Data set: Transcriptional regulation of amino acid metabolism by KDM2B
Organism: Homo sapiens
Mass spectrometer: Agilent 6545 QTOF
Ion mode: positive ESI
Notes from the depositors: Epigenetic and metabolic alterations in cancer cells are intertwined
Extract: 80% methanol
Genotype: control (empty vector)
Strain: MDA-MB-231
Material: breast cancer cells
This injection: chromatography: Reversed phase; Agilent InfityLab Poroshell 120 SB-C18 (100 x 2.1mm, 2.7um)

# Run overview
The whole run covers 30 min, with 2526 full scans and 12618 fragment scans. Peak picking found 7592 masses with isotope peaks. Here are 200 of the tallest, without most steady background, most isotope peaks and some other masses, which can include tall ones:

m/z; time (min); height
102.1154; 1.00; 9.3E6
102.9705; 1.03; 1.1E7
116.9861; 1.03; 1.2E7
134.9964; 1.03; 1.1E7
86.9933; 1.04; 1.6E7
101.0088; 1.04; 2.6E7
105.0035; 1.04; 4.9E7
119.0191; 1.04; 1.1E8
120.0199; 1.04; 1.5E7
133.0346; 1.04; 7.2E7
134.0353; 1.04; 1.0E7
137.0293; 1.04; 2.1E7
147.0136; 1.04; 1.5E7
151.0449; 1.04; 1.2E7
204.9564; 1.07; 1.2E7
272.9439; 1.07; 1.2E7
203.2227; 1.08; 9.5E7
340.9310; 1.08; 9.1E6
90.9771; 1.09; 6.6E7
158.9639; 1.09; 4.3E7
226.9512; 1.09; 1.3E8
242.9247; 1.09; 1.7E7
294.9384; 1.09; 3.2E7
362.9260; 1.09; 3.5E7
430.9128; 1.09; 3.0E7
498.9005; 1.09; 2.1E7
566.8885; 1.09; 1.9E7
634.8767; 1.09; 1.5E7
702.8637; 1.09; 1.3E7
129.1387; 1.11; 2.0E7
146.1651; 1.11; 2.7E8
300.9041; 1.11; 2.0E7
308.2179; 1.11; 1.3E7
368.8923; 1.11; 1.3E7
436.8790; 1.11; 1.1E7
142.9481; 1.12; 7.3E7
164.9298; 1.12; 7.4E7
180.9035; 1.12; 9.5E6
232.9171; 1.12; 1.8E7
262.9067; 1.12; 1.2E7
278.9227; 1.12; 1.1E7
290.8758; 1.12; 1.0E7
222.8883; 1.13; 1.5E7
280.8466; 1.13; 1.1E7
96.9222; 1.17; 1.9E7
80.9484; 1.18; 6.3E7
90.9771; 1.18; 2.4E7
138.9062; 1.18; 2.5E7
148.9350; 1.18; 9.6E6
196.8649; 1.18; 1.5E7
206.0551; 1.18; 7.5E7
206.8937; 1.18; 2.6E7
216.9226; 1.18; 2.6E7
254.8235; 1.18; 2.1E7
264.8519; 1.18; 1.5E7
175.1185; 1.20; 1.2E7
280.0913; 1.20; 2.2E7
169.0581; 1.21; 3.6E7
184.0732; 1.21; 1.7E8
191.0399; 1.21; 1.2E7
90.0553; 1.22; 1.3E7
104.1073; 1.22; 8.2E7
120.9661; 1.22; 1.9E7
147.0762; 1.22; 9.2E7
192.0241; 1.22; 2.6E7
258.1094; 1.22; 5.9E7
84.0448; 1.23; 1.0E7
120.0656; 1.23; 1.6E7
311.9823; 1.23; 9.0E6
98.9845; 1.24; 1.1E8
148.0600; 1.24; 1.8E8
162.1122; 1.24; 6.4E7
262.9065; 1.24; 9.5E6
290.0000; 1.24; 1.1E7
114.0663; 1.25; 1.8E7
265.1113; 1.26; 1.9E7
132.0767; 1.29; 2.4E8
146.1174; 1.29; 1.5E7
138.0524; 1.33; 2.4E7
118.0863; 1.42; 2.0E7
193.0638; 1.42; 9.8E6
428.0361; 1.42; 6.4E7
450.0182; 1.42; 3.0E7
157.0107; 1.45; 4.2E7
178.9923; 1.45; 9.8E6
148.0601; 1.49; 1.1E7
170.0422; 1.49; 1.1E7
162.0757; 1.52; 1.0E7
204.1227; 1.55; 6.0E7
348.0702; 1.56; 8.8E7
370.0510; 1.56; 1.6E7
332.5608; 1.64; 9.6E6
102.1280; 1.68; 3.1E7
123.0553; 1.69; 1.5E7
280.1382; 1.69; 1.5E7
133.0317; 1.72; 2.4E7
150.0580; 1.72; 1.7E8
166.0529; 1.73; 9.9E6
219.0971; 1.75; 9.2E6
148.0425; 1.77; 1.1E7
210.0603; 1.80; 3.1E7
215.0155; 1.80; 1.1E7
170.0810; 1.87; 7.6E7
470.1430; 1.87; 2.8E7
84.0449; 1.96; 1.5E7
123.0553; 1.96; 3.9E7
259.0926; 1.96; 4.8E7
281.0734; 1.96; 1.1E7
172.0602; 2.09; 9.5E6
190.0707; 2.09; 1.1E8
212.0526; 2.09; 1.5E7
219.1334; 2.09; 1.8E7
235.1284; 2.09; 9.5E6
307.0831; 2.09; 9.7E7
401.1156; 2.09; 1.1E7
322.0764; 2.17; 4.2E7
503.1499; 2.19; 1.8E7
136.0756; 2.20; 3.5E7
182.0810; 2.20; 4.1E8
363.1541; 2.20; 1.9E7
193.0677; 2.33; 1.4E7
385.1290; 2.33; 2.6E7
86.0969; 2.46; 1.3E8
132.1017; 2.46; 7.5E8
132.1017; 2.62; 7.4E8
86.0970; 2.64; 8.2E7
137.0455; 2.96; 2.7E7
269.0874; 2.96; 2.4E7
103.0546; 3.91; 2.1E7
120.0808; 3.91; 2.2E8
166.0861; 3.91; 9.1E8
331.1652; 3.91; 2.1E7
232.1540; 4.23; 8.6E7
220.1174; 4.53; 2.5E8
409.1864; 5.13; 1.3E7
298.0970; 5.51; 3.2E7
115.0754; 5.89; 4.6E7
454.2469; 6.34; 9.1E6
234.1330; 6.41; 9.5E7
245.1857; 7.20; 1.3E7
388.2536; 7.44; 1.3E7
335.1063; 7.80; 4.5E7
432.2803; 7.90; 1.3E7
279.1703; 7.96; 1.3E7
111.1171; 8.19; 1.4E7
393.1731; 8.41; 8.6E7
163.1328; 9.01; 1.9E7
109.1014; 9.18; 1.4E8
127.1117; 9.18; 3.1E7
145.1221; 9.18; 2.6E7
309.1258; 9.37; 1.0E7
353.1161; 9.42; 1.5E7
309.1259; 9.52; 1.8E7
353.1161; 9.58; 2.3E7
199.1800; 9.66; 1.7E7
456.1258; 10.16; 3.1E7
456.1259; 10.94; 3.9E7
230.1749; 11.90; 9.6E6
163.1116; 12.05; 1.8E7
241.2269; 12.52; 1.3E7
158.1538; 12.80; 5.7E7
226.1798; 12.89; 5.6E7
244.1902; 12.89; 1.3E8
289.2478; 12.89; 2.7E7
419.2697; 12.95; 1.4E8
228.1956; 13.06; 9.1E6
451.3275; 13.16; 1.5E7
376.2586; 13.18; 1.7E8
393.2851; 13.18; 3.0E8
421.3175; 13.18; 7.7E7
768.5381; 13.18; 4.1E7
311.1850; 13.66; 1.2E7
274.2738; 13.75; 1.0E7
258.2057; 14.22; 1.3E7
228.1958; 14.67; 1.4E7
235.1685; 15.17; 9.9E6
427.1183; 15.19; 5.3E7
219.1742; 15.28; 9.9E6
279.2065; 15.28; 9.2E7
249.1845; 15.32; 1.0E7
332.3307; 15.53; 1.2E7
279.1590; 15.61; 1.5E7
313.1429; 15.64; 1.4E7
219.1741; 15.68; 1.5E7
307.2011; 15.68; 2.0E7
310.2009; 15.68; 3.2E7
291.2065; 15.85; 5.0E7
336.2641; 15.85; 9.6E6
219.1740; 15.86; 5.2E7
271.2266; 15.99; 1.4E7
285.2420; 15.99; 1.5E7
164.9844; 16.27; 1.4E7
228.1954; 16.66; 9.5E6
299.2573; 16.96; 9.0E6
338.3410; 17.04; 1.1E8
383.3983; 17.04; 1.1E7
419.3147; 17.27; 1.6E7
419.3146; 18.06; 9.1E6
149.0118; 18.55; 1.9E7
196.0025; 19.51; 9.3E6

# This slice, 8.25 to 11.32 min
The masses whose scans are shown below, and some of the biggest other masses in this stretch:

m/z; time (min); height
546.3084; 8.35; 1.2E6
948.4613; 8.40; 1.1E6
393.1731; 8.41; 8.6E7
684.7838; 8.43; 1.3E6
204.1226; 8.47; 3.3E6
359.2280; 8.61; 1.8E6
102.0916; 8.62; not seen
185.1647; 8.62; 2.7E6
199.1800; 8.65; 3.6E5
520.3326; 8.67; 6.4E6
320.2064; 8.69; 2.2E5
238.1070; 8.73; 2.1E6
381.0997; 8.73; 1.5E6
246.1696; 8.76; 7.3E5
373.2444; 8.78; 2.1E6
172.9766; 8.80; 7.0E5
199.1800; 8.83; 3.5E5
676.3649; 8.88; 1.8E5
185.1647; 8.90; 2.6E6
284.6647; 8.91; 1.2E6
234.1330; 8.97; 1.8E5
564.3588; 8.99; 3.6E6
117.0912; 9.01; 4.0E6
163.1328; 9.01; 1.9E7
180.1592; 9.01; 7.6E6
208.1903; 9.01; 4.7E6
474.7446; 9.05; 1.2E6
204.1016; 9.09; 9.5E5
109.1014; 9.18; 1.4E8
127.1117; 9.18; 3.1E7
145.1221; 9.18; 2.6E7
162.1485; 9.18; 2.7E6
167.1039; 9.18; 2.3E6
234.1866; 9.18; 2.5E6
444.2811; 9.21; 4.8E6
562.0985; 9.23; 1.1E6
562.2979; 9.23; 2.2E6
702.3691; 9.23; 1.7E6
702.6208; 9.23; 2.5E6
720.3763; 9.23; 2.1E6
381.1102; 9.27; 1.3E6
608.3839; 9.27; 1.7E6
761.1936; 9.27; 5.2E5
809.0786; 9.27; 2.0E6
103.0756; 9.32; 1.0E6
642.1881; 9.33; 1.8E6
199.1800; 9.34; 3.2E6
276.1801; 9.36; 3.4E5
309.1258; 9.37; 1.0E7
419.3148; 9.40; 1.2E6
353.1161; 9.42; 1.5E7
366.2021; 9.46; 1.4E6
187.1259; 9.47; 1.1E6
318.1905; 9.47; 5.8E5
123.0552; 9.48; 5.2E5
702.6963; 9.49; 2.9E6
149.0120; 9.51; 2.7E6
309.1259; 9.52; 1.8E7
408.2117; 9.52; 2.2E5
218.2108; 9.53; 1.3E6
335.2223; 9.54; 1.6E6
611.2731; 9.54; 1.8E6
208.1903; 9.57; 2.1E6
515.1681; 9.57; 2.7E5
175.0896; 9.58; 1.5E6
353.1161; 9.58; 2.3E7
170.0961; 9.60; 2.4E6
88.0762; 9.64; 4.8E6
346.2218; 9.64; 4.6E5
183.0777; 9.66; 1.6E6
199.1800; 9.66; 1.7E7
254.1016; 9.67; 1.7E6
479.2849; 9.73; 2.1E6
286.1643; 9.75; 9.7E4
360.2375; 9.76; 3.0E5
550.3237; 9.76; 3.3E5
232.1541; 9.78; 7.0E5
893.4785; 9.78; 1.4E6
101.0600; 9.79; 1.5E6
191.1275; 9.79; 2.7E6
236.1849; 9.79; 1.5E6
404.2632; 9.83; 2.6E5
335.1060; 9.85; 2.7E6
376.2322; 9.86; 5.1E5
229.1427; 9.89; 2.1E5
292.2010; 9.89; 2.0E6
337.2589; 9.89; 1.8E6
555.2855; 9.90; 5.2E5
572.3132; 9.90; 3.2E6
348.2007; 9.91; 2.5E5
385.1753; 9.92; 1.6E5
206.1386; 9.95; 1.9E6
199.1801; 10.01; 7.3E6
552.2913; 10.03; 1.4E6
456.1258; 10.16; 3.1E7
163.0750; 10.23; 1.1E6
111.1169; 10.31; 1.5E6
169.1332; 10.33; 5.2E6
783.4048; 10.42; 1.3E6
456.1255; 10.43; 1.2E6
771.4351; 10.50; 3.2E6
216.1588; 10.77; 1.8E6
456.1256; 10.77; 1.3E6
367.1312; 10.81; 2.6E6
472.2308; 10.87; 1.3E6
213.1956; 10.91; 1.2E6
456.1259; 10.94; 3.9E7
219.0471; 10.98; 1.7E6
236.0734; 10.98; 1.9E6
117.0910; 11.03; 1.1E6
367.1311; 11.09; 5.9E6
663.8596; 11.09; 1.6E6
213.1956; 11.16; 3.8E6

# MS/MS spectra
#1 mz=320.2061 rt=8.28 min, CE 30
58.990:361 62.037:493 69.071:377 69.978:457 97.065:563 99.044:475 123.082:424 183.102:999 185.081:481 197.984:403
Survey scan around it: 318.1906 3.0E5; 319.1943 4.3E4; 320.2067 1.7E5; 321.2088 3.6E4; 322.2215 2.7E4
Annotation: Ion formula probably C15H30NO6+. Another ion of the same compound would help confirm this. Much of the strong signal is not assigned to this ion.

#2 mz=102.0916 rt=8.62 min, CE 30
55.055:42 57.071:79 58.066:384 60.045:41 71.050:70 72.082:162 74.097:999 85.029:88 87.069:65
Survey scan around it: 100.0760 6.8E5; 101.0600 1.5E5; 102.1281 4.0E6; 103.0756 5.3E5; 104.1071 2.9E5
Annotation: The ion is C5H12NO+.
Fragment ions:
55.055 C4H7+ loss of CH5NO
57.071 C4H9+ loss of CH3NO
58.066 C3H8N+ loss of C2H4O
60.045 C2H6NO+ loss of C3H6
71.050 C4H7O+ loss of CH5N
72.082 C4H10N+ loss of CH2O
74.097 C4H12N+ loss of CO

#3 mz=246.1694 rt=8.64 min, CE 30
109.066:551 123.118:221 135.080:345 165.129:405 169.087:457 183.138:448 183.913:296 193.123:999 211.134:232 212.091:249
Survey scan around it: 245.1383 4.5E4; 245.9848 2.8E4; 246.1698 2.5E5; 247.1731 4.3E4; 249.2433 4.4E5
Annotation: Likely formula C12H20O4 ([M+NH4]+, ion C12H24NO4+).
Fragment ions:
109.066 C7H9O+
123.118 C9H15+ loss of C3H9NO4
135.080 C9H11O+
165.129 C11H17O+
169.087 C9H13O3+
183.138 C11H19O2+ loss of CH5NO2
193.123 C12H17O2+ loss of 2 H2O + NH3
211.134 C12H19O3+ loss of H2O + NH3

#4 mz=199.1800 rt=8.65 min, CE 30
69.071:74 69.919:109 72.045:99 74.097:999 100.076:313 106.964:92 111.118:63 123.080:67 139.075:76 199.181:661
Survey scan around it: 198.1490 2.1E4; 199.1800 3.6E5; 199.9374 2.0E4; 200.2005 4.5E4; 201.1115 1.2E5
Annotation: Likely formula C11H22N2O ([M+H]+, ion C11H23N2O+). Likely class: Organic carbonic acids and derivatives.
Fragment ions:
69.071 C5H9+ loss of C6H14N2O
72.045 C3H6NO+ loss of C8H17N
74.097 C4H12N+ loss of C7H11NO
100.076 C5H10NO+ loss of C6H13N
111.118 C8H15+ loss of C3H8N2O
199.181 C11H23N2O+ (precursor)
Ranked candidates for C11H22N2O [M+H]+:
0.16 3-cyclohexyl-1,1-diethylurea, CCN(CC)C(=O)NC1CCCCC1
0.84 something else

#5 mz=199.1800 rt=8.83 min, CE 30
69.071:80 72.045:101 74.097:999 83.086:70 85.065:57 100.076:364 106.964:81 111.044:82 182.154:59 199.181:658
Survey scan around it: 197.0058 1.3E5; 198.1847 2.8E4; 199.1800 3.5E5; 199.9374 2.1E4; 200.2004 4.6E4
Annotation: Likely formula C11H22N2O ([M+H]+, ion C11H23N2O+).
Fragment ions:
69.071 C5H9+ loss of C6H14N2O
72.045 C3H6NO+ loss of C8H17N
74.097 C4H12N+ loss of C7H11NO
83.086 C6H11+ loss of C5H12N2O
85.065 C5H9O+ loss of C6H14N2
100.076 C5H10NO+ loss of C6H13N
182.154 C11H20NO+ loss of NH3
199.181 C11H23N2O+ (precursor)
Ranked candidates for C11H22N2O [M+H]+:
0.16 3-cyclohexyl-1,1-diethylurea, CCN(CC)C(=O)NC1CCCCC1
0.84 something else

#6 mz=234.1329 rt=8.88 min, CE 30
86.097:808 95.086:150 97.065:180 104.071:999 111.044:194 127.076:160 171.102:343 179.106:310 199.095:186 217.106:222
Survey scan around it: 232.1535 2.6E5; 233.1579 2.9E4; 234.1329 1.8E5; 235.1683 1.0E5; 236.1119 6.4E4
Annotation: The ion is C10H20NO5+.
Fragment ions:
95.086 C7H11+ loss of C3H9NO5
97.065 C6H9O+ loss of C4H11NO4
111.044 C6H7O2+
127.076 C7H11O2+ loss of C3H9NO3
171.102 C9H15O3+ loss of CH5NO2

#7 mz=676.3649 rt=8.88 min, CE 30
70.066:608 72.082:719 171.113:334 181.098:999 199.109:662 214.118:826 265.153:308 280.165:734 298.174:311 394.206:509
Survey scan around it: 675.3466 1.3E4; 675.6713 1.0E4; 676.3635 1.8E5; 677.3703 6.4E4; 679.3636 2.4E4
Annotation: Ion formula probably C32H50N7O9+. This spectrum alone may not be enough to confirm it.
Fragment ions:
70.066 C4H8N+
72.082 C4H10N+
171.113 C8H15N2O2+
181.098 C9H13N2O2+
199.109 C9H15N2O3+
214.118 C7H14N6O2+•
394.206 C13H28N7O7+

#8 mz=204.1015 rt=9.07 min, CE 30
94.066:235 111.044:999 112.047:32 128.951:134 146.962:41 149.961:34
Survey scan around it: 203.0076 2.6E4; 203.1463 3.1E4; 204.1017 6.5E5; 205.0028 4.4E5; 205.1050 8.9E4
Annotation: Ion formula probably C12H14NO2+. This spectrum alone may not be enough to confirm it.
Fragment ions:
94.066 C6H8N+ loss of C6H6O2
111.044 C6H7O2+ loss of C6H7N
Ranked candidates for C12H13NO2 [M+H]+:
0.13 [5-(anilinomethyl)furan-2-yl]methanol, OCc1ccc(CNc2ccccc2)o1
0.87 something else

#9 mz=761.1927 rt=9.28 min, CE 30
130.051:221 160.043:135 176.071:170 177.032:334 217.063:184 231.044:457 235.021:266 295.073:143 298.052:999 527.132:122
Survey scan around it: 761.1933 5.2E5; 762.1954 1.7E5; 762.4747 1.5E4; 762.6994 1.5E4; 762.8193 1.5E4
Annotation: By mass alone: 130.051 C5H8NO3+.

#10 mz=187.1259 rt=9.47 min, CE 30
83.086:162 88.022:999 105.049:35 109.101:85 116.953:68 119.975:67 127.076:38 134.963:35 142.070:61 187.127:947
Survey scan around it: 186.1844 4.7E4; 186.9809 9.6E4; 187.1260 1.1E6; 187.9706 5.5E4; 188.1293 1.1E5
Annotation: [M+H]+ of C9H18N2S; best candidate, uncertain: 3-cyclohexyl-1,1-dimethylthiourea, CN(C)C(=S)NC1CCCCC1.
Fragment ions:
83.086 C6H11+ loss of C3H8N2S
88.022 C3H6NS+ loss of C6H13N
109.101 C8H13+ loss of CH6N2S
142.070 C7H12NS+ loss of C2H7N
187.127 C9H19N2S+ (precursor)
Ranked candidates for C9H18N2S [M+H]+:
0.59 3-cyclohexyl-1,1-dimethylthiourea, CN(C)C(=S)NC1CCCCC1
0.41 something else

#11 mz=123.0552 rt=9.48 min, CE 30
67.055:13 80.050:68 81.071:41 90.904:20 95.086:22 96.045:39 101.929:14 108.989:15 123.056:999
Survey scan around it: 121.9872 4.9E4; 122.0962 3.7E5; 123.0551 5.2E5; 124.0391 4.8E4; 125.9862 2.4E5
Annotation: Likely Nicotinamide, NC(=O)c1cccnc1 (C6H6N2O, [M+H]+).
Fragment ions:
67.055 C5H7+ loss of CN2O
80.050 C5H6N+ loss of HNCO
96.045 C5H6NO+ loss of HCN
123.056 C6H7N2O+ (precursor)
Ranked candidates for C6H6N2O [M+H]+:
0.87 Nicotinamide, NC(=O)c1cccnc1
0.06 Isonicotinamide, NC(=O)c1ccncc1
0.07 something else

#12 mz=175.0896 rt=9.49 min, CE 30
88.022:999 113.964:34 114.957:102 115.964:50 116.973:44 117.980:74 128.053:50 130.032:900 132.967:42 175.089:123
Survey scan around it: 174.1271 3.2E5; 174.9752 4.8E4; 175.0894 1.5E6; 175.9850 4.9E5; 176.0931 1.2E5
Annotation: Likely formula C7H14N2OS ([M+H]+, ion C7H15N2OS+).
Fragment ions:
88.022 C3H6NS+ loss of C4H9NO
128.053 C6H10NS+ loss of CH5NO
130.032 C5H8NOS+ loss of C2H7N
175.089 C7H15N2OS+ (precursor)
Ranked candidates for C7H14N2OS [M+H]+:
0.37 N,N-dimethylmorpholine-4-carbothioamide, CN(C)C(=S)N1CCOCC1
0.63 something else

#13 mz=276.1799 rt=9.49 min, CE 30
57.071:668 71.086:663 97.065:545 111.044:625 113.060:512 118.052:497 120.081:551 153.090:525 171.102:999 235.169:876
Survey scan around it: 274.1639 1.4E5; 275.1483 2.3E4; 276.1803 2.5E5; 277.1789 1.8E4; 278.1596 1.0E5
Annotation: Ion formula probably C13H26NO5+.
Fragment ions:
57.071 C4H9+
71.086 C5H11+
97.065 C6H9O+ loss of C7H17NO4
111.044 C6H7O2+
113.060 C6H9O2+ loss of C7H17NO3
120.081 C8H10N+
171.102 C9H15O3+ loss of C4H11NO2

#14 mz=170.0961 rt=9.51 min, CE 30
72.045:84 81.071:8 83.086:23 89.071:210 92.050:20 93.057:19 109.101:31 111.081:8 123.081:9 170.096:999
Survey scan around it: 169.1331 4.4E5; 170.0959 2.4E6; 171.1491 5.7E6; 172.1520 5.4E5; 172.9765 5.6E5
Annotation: The ion is C12H12N+.

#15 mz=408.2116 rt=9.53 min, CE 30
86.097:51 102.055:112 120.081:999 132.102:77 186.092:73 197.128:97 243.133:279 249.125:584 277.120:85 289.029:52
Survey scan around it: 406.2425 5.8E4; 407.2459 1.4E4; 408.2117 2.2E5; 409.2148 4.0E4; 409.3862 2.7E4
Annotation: Likely formula C20H29N3O6 ([M+H]+, ion C20H30N3O6+).
Fragment ions:
86.097 C5H12N+
102.055 C4H8NO2+
120.081 C8H10N+
132.102 C6H14NO2+
186.092 C12H12NO+
249.125 C13H17N2O3+ loss of C7H13NO3

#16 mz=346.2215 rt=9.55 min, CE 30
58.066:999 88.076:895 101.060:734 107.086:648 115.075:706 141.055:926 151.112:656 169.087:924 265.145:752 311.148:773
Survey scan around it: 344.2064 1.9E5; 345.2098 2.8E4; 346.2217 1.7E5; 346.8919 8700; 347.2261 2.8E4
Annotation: Ion formula probably C17H32NO6+.
Fragment ions:
58.066 C3H8N+
88.076 C4H10NO+
101.060 C5H9O2+
107.086 C8H11+
115.075 C6H11O2+
141.055 C7H9O3+
151.112 C10H15O+ loss of C7H17NO5
169.087 C9H13O3+ loss of C8H19NO3
265.145 C15H21O4+

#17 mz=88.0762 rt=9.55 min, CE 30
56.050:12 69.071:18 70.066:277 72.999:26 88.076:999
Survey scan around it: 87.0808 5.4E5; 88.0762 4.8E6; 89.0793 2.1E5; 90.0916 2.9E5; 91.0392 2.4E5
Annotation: The ion is C4H10NO+.
Fragment ions:
56.050 C3H6N+ loss of CH4O
70.066 C4H8N+ loss of H2O
88.076 C4H10NO+ (precursor)
Ranked candidates:
0.28 Diethanolamine, OCCNCCO as [M+H-H2O]+
0.05 1,2-dimethylaziridin-2-ol, CN1CC1(C)O as [M+H]+
0.04 2-(1-Aziridinyl)ethanol, OCCN1CC1 as [M+H]+
0.63 something else

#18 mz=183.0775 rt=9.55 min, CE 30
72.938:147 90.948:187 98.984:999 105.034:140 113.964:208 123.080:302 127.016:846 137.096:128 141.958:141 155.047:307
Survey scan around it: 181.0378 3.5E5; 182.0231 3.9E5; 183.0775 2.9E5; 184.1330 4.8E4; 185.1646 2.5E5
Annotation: Likely Triethyl phosphate, CCOP(=O)(OCC)OCC or a close isomer (C6H15O4P, [M+H]+).
Fragment ions:
98.984 H4O4P+ loss of C6H12
127.016 C2H8O4P+ loss of C4H8
155.047 C4H12O4P+ loss of C2H4
Ranked candidates for C6H15O4P [M+H]+:
0.50 Triethyl phosphate, CCOP(=O)(OCC)OCC
0.50 something else

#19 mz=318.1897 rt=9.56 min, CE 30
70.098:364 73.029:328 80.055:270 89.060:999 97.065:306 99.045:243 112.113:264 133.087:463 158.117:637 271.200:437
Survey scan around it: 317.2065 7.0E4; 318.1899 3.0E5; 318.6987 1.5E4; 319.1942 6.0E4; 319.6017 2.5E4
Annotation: The ion is C15H28NO6+. A better scan would help confirm this.
Fragment ions:
73.029 C3H5O2+
89.060 C4H9O2+
97.065 C6H9O+
99.045 C5H7O2+
133.087 C6H13O3+ loss of C9H15NO3

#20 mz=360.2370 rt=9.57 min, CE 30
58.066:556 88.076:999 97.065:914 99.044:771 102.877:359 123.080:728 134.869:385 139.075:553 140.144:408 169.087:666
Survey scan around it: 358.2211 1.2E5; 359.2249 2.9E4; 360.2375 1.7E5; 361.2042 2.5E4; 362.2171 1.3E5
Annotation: Ion formula probably C18H34NO6+.
Fragment ions:
58.066 C3H8N+
88.076 C4H10NO+
97.065 C6H9O+
99.044 C5H7O2+
123.080 C8H11O+
139.075 C8H11O2+
140.144 C9H18N+
169.087 C9H13O3+ loss of C9H21NO3

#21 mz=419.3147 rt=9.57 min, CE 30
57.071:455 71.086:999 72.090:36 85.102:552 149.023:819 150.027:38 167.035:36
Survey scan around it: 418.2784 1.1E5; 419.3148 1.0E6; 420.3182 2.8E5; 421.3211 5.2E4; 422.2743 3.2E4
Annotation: By mass alone: 85.102 C6H13+, 71.086 C5H11+.

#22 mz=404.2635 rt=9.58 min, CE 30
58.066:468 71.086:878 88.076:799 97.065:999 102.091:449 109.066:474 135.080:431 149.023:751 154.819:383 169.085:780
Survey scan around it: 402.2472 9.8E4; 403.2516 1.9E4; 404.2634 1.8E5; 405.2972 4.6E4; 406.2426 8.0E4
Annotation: Ion formula probably C20H38NO7+. A better scan would help confirm this.
Fragment ions:
71.086 C5H11+
97.065 C6H9O+
109.066 C7H9O+
135.080 C9H11O+
149.023 C8H5O3+

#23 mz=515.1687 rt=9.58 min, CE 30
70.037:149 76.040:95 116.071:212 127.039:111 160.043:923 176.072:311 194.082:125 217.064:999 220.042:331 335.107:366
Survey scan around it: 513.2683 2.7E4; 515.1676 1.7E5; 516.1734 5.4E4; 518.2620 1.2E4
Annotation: Precursor loses C6H12O6 to 335.107. By mass alone: 127.039 C6H7O3+, 116.071 C5H10NO2+, 76.040 C2H6NO2+.

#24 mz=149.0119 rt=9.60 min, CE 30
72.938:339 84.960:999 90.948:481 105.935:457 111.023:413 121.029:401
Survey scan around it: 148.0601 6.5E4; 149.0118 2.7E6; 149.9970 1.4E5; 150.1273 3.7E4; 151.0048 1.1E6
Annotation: Likely inorganic or metal-containing ion.

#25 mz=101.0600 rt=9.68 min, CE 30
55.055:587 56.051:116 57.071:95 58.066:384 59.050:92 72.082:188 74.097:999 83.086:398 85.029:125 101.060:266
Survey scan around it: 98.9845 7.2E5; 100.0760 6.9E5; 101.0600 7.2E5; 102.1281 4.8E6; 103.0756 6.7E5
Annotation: Precursor loses CH2O2 to 55.055. By mass alone: 85.029 C4H5O2+.

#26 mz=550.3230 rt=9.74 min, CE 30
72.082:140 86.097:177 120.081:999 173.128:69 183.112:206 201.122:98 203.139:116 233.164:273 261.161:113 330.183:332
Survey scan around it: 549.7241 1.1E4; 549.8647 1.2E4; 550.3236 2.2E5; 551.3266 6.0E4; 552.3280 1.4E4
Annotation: By mass alone: 120.081 C8H10N+, 86.097 C5H12N+.

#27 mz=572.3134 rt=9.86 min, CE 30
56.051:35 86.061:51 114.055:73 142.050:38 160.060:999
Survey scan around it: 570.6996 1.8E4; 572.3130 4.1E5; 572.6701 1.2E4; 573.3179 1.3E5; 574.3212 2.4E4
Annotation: The ion is C22H46N5O12+.
Fragment ions:
86.061 C4H8NO+
114.055 C5H8NO2+
160.060 C6H10NO4+
Ranked candidates for C22H42N4O12 [M+NH4]+:
0.19 [N-]=[N+]=NCCOCCOCCOCCOCCOCCOCCOCCOCCNC(=O)COCC(=O)O
0.81 something else

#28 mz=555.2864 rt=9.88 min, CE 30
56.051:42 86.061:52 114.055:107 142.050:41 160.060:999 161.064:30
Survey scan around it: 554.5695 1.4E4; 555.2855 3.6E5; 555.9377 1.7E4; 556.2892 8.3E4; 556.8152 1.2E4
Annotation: [M+H]+ of C22H42N4O12; best candidate, uncertain: [N-]=[N+]=NCCOCCOCCOCCOCCOCCOCCOCCOCCNC(=O)COCC(=O)O.
Fragment ions:
56.051 C3H6N+
86.061 C4H8NO+
114.055 C5H8NO2+
142.050 C6H8NO3+
160.060 C6H10NO4+
Ranked candidates for C22H42N4O12 [M+H]+:
0.64 [N-]=[N+]=NCCOCCOCCOCCOCCOCCOCCOCCOCCNC(=O)COCC(=O)O
0.36 something else

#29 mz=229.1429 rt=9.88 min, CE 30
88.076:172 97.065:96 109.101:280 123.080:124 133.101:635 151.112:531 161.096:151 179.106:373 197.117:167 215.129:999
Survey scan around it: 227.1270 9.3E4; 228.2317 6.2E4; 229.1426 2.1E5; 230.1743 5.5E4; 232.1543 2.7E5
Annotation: Likely formula C12H20O4 ([M+H]+, ion C12H21O4+).
Fragment ions:
97.065 C6H9O+ loss of C6H12O3
109.101 C8H13+ loss of C4H8O4
123.080 C8H11O+ loss of C4H10O3
133.101 C10H13+
151.112 C10H15O+ loss of C2H6O3
161.096 C11H13O+
197.117 C11H17O3+ loss of CH4O
215.129 C11H19O4+ loss of CH2

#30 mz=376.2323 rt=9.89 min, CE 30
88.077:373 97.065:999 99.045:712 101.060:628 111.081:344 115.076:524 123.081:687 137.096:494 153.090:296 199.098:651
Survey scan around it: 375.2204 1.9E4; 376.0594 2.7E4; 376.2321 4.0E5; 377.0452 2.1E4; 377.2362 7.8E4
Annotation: The ion is C18H34NO7+.
Fragment ions:
97.065 C6H9O+
99.045 C5H7O2+
101.060 C5H9O2+
111.081 C7H11O+
115.076 C6H11O2+
123.081 C8H11O+
137.096 C9H13O+
199.098 C10H15O4+ loss of C8H19NO3

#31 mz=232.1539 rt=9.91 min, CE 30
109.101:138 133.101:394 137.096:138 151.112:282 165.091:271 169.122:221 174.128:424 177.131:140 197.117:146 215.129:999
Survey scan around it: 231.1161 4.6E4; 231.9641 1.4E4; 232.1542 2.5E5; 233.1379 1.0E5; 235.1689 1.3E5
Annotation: Likely formula C11H18O4 ([M+NH4]+, ion C11H22NO4+).
Fragment ions:
109.101 C8H13+ loss of C3H9NO4
133.101 C10H13+
137.096 C9H13O+
151.112 C10H15O+
165.091 C10H13O2+
169.122 C10H17O2+ loss of CH5NO2
197.117 C11H17O3+ loss of H2O + NH3
215.129 C11H19O4+ loss of NH3

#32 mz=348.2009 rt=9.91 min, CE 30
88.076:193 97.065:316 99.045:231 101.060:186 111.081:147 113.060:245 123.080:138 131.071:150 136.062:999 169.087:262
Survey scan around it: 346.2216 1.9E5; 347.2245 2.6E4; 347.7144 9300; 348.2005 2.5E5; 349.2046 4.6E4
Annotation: Ion formula probably C16H30NO7+. This spectrum alone may not be enough to confirm it.
Fragment ions:
97.065 C6H9O+
99.045 C5H7O2+
101.060 C5H9O2+
111.081 C7H11O+
113.060 C6H9O2+
123.080 C8H11O+
131.071 C6H11O3+
169.087 C9H13O3+ loss of C7H17NO4

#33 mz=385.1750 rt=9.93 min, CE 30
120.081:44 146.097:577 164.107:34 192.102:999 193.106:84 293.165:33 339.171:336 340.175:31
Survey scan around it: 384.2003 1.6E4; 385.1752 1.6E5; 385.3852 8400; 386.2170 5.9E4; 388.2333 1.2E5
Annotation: Precursor loses CH2O2 to 339.171. By mass alone: 146.097 C10H12N+.

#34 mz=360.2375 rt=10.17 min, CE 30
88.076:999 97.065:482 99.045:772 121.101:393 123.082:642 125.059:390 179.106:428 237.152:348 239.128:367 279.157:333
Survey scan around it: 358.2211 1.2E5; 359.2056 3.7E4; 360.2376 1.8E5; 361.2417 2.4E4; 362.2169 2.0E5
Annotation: Ion formula probably C18H34NO6+. A better scan would help confirm this.
Fragment ions:
88.076 C4H10NO+
97.065 C6H9O+
99.045 C5H7O2+
121.101 C9H13+
123.082 C8H11O+
125.059 C7H9O2+

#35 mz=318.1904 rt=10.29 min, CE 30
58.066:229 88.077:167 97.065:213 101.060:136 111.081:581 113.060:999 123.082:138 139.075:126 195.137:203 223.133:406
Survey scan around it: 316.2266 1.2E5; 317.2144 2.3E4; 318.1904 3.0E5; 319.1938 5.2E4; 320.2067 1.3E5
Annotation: The ion is C15H28NO6+.
Fragment ions:
97.065 C6H9O+
101.060 C5H9O2+
111.081 C7H11O+
113.060 C6H9O2+
123.082 C8H11O+ loss of C7H17NO5
139.075 C8H11O2+ loss of C7H17NO4

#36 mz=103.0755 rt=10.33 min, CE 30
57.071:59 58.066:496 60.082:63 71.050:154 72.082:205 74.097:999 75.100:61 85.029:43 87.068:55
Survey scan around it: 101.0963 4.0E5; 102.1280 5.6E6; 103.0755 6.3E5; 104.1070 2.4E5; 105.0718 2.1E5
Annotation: Ion formula probably C5H11O2+.

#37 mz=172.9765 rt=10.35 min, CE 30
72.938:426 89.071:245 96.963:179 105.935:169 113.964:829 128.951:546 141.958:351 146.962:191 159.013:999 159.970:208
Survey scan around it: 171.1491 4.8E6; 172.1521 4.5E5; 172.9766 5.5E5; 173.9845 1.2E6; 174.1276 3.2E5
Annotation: Likely inorganic or metal-containing ion.

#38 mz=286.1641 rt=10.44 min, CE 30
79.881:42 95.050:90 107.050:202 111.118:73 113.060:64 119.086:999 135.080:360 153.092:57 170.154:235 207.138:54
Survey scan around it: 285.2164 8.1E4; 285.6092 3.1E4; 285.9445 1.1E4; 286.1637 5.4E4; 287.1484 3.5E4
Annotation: The ion is C14H24NO5+.
Fragment ions:
95.050 C6H7O+ loss of C8H17NO4
107.050 C7H7O+ loss of C7H17NO4
111.118 C8H15+ loss of C6H9NO5
113.060 C6H9O2+ loss of C8H15NO3
119.086 C9H11+ loss of C5H13NO5
135.080 C9H11O+ loss of C5H13NO4
153.092 C9H13O2+ loss of C5H11NO3
170.154 C10H20NO+ loss of C4H4O4
207.138 C13H19O2+ loss of CH5NO3

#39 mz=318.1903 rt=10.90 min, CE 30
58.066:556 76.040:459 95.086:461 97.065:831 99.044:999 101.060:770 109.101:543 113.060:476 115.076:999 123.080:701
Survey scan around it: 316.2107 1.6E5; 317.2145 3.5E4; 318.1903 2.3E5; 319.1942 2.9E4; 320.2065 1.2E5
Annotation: Ion formula probably C15H28NO6+.
Fragment ions:
58.066 C3H8N+
76.040 C2H6NO2+
95.086 C7H11+
97.065 C6H9O+
99.044 C5H7O2+
101.060 C5H9O2+
109.101 C8H13+
113.060 C6H9O2+
115.076 C6H11O2+
123.080 C8H11O+ loss of C7H17NO5

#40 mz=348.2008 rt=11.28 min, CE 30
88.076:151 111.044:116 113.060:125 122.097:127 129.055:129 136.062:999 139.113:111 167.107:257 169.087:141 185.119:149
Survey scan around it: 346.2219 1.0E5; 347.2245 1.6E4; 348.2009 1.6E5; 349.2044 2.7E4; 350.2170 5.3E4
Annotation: Ion formula probably C16H30NO7+. This spectrum alone may not be enough to confirm it.
Fragment ions:
111.044 C6H7O2+
113.060 C6H9O2+
129.055 C6H9O3+
139.113 C9H15O+
167.107 C10H15O2+ loss of C6H15NO5
169.087 C9H13O3+ loss of C7H17NO4
185.119 C10H17O3+ loss of C6H13NO4

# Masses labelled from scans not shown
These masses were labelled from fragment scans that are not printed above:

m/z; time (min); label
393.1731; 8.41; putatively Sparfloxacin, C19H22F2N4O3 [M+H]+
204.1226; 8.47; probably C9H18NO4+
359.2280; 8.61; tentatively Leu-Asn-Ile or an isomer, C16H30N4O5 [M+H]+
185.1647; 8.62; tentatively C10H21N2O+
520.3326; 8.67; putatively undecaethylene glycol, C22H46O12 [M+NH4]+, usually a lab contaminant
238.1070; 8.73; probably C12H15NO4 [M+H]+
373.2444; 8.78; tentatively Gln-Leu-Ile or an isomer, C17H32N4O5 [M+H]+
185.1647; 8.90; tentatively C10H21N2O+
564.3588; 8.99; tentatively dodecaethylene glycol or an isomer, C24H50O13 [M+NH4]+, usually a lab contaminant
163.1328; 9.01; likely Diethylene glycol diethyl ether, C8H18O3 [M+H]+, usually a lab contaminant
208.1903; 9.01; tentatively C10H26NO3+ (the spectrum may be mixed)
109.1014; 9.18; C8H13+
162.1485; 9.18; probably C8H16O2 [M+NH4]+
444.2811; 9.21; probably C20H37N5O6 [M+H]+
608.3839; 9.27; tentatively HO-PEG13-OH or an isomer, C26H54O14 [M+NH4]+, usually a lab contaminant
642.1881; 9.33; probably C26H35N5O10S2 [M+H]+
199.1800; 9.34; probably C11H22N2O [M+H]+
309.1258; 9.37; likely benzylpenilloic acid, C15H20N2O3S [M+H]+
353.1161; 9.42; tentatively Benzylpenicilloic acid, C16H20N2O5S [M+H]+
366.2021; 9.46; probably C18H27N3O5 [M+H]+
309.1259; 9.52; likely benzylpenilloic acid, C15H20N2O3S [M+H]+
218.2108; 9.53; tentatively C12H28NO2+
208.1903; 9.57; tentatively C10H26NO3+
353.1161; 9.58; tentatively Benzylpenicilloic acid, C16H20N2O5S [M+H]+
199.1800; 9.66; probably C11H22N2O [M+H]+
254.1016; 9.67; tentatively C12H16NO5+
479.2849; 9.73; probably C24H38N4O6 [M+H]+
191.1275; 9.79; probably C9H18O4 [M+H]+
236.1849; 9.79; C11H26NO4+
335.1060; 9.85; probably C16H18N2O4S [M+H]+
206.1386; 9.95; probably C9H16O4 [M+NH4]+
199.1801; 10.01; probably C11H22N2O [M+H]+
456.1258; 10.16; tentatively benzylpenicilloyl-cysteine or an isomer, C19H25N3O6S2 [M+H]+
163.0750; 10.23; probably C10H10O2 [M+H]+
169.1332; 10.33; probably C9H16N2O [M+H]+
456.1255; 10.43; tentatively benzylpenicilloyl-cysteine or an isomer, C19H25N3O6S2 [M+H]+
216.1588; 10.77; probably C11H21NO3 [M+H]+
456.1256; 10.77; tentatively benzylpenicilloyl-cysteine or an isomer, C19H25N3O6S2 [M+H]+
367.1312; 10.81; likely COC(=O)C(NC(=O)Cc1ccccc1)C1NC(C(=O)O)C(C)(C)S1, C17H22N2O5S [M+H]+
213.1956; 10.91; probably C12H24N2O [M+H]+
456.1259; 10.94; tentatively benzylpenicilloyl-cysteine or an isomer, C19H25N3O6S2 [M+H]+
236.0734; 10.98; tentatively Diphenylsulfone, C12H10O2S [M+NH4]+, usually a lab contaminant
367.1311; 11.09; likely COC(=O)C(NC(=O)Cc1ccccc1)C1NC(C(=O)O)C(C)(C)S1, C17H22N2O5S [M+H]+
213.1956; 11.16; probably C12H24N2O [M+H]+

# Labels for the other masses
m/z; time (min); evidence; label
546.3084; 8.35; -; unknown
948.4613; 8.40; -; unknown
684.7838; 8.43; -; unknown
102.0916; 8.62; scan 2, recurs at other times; C5H12NO+ (not in the survey scan, so doubtful) (perhaps background, or a peak's tail)
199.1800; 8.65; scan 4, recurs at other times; probably C11H22N2O [M+H]+ (perhaps background, or a peak's tail)
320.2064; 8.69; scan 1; tentatively C15H30NO6+ (the spectrum may be mixed)
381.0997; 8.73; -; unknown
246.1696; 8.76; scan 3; probably C12H20O4 [M+NH4]+
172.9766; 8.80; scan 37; probably an inorganic or metal-containing ion
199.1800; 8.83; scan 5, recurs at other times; probably C11H22N2O [M+H]+ (perhaps background, or a peak's tail)
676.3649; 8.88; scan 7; tentatively C32H50N7O9+
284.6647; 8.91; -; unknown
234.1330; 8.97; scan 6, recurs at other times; C10H20NO5+ (perhaps background, or a peak's tail)
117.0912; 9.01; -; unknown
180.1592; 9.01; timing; probably [M+NH4]+ of the molecule that gives 163.1328 (likely Diethylene glycol diethyl ether), usually a lab contaminant
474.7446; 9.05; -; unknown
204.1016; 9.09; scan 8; tentatively C12H14NO2+
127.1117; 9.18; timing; probably [M+H-H2O]+ of the molecule that gives 162.1485 (C8H16O2)
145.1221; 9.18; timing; probably [M+H]+ of the molecule that gives 162.1485 (C8H16O2)
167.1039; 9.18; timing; probably [M+Na]+ of the molecule that gives 162.1485 (C8H16O2)
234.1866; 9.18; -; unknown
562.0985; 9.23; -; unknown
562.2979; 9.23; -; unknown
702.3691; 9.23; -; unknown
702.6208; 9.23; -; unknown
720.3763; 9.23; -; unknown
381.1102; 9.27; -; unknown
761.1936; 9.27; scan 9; unknown
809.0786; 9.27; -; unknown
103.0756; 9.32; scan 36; tentatively C5H11O2+
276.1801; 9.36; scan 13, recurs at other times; tentatively C13H26NO5+ (perhaps background, or a peak's tail)
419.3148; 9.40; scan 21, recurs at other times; unknown (perhaps background, or a peak's tail)
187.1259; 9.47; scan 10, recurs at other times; tentatively 3-cyclohexyl-1,1-dimethylthiourea, C9H18N2S [M+H]+ (perhaps background, or a peak's tail)
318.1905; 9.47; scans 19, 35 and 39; probably C15H28NO6+
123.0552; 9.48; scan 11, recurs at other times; likely Nicotinamide, C6H6N2O [M+H]+ (perhaps background, or a peak's tail)
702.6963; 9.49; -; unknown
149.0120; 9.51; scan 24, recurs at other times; probably an inorganic or metal-containing ion (perhaps background, or a peak's tail)
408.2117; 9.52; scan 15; probably C20H29N3O6 [M+H]+
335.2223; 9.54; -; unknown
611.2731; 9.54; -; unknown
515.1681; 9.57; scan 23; unknown
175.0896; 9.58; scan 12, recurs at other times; probably C7H14N2OS [M+H]+ (perhaps background, or a peak's tail)
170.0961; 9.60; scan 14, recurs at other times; probably C12H12N+ (perhaps background, or a peak's tail)
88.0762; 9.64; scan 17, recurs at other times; C4H10NO+ (perhaps background, or a peak's tail)
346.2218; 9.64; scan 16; tentatively C17H32NO6+
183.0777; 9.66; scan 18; likely Triethyl phosphate or an isomer, C6H15O4P [M+H]+, usually a lab contaminant
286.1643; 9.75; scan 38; C14H24NO5+
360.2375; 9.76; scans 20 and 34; tentatively C18H34NO6+
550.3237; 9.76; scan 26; unknown
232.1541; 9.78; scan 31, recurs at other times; probably C11H18O4 [M+NH4]+ (perhaps background, or a peak's tail)
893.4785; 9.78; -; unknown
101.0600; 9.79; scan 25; unknown
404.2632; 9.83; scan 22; tentatively C20H38NO7+
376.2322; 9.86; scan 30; C18H34NO7+
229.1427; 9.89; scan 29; probably C12H20O4 [M+H]+
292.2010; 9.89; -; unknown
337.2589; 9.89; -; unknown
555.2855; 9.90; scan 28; tentatively [N-]=[N+]=NCCOCCOCCOCCOCCOCCOCCOCCOCCNC(=O)COCC(=O)O, C22H42N4O12 [M+H]+, usually a lab contaminant
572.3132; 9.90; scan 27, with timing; probably [M+NH4]+ of the molecule that gives 555.2855 (C22H42N4O12), usually a lab contaminant
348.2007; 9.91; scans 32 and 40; tentatively C16H30NO7+
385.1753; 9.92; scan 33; unknown
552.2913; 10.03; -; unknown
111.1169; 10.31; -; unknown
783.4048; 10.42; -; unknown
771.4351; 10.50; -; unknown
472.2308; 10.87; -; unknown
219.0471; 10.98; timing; probably [M+H]+ of the molecule that gives 236.0734 (tentatively Diphenylsulfone), usually a lab contaminant
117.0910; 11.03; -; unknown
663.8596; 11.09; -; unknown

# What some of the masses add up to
- At 9.01 min, 2 masses probably come from one molecule, likely Diethylene glycol diethyl ether (C8H18O3), usually a lab contaminant: 163.1328 [M+H]+ and 180.1592 [M+NH4]+.
- At 9.18 min, 4 masses probably come from one molecule, C8H16O2: 162.1485 [M+NH4]+, 145.1221 [M+H]+, 167.1039 [M+Na]+ and 127.1117 [M+H-H2O]+.
- At 9.90 min, 2 masses probably come from one molecule, tentatively [N-]=[N+]=NCCOCCOCCOCCOCCOCCOCCOCCOCCNC(=O)COCC(=O)O (C22H42N4O12), usually a lab contaminant: 555.2855 [M+H]+ and 572.3132 [M+NH4]+.
- At 10.98 min, 2 masses probably come from one molecule, tentatively Diphenylsulfone (C12H10O2S), usually a lab contaminant: 236.0734 [M+NH4]+ and 219.0471 [M+H]+.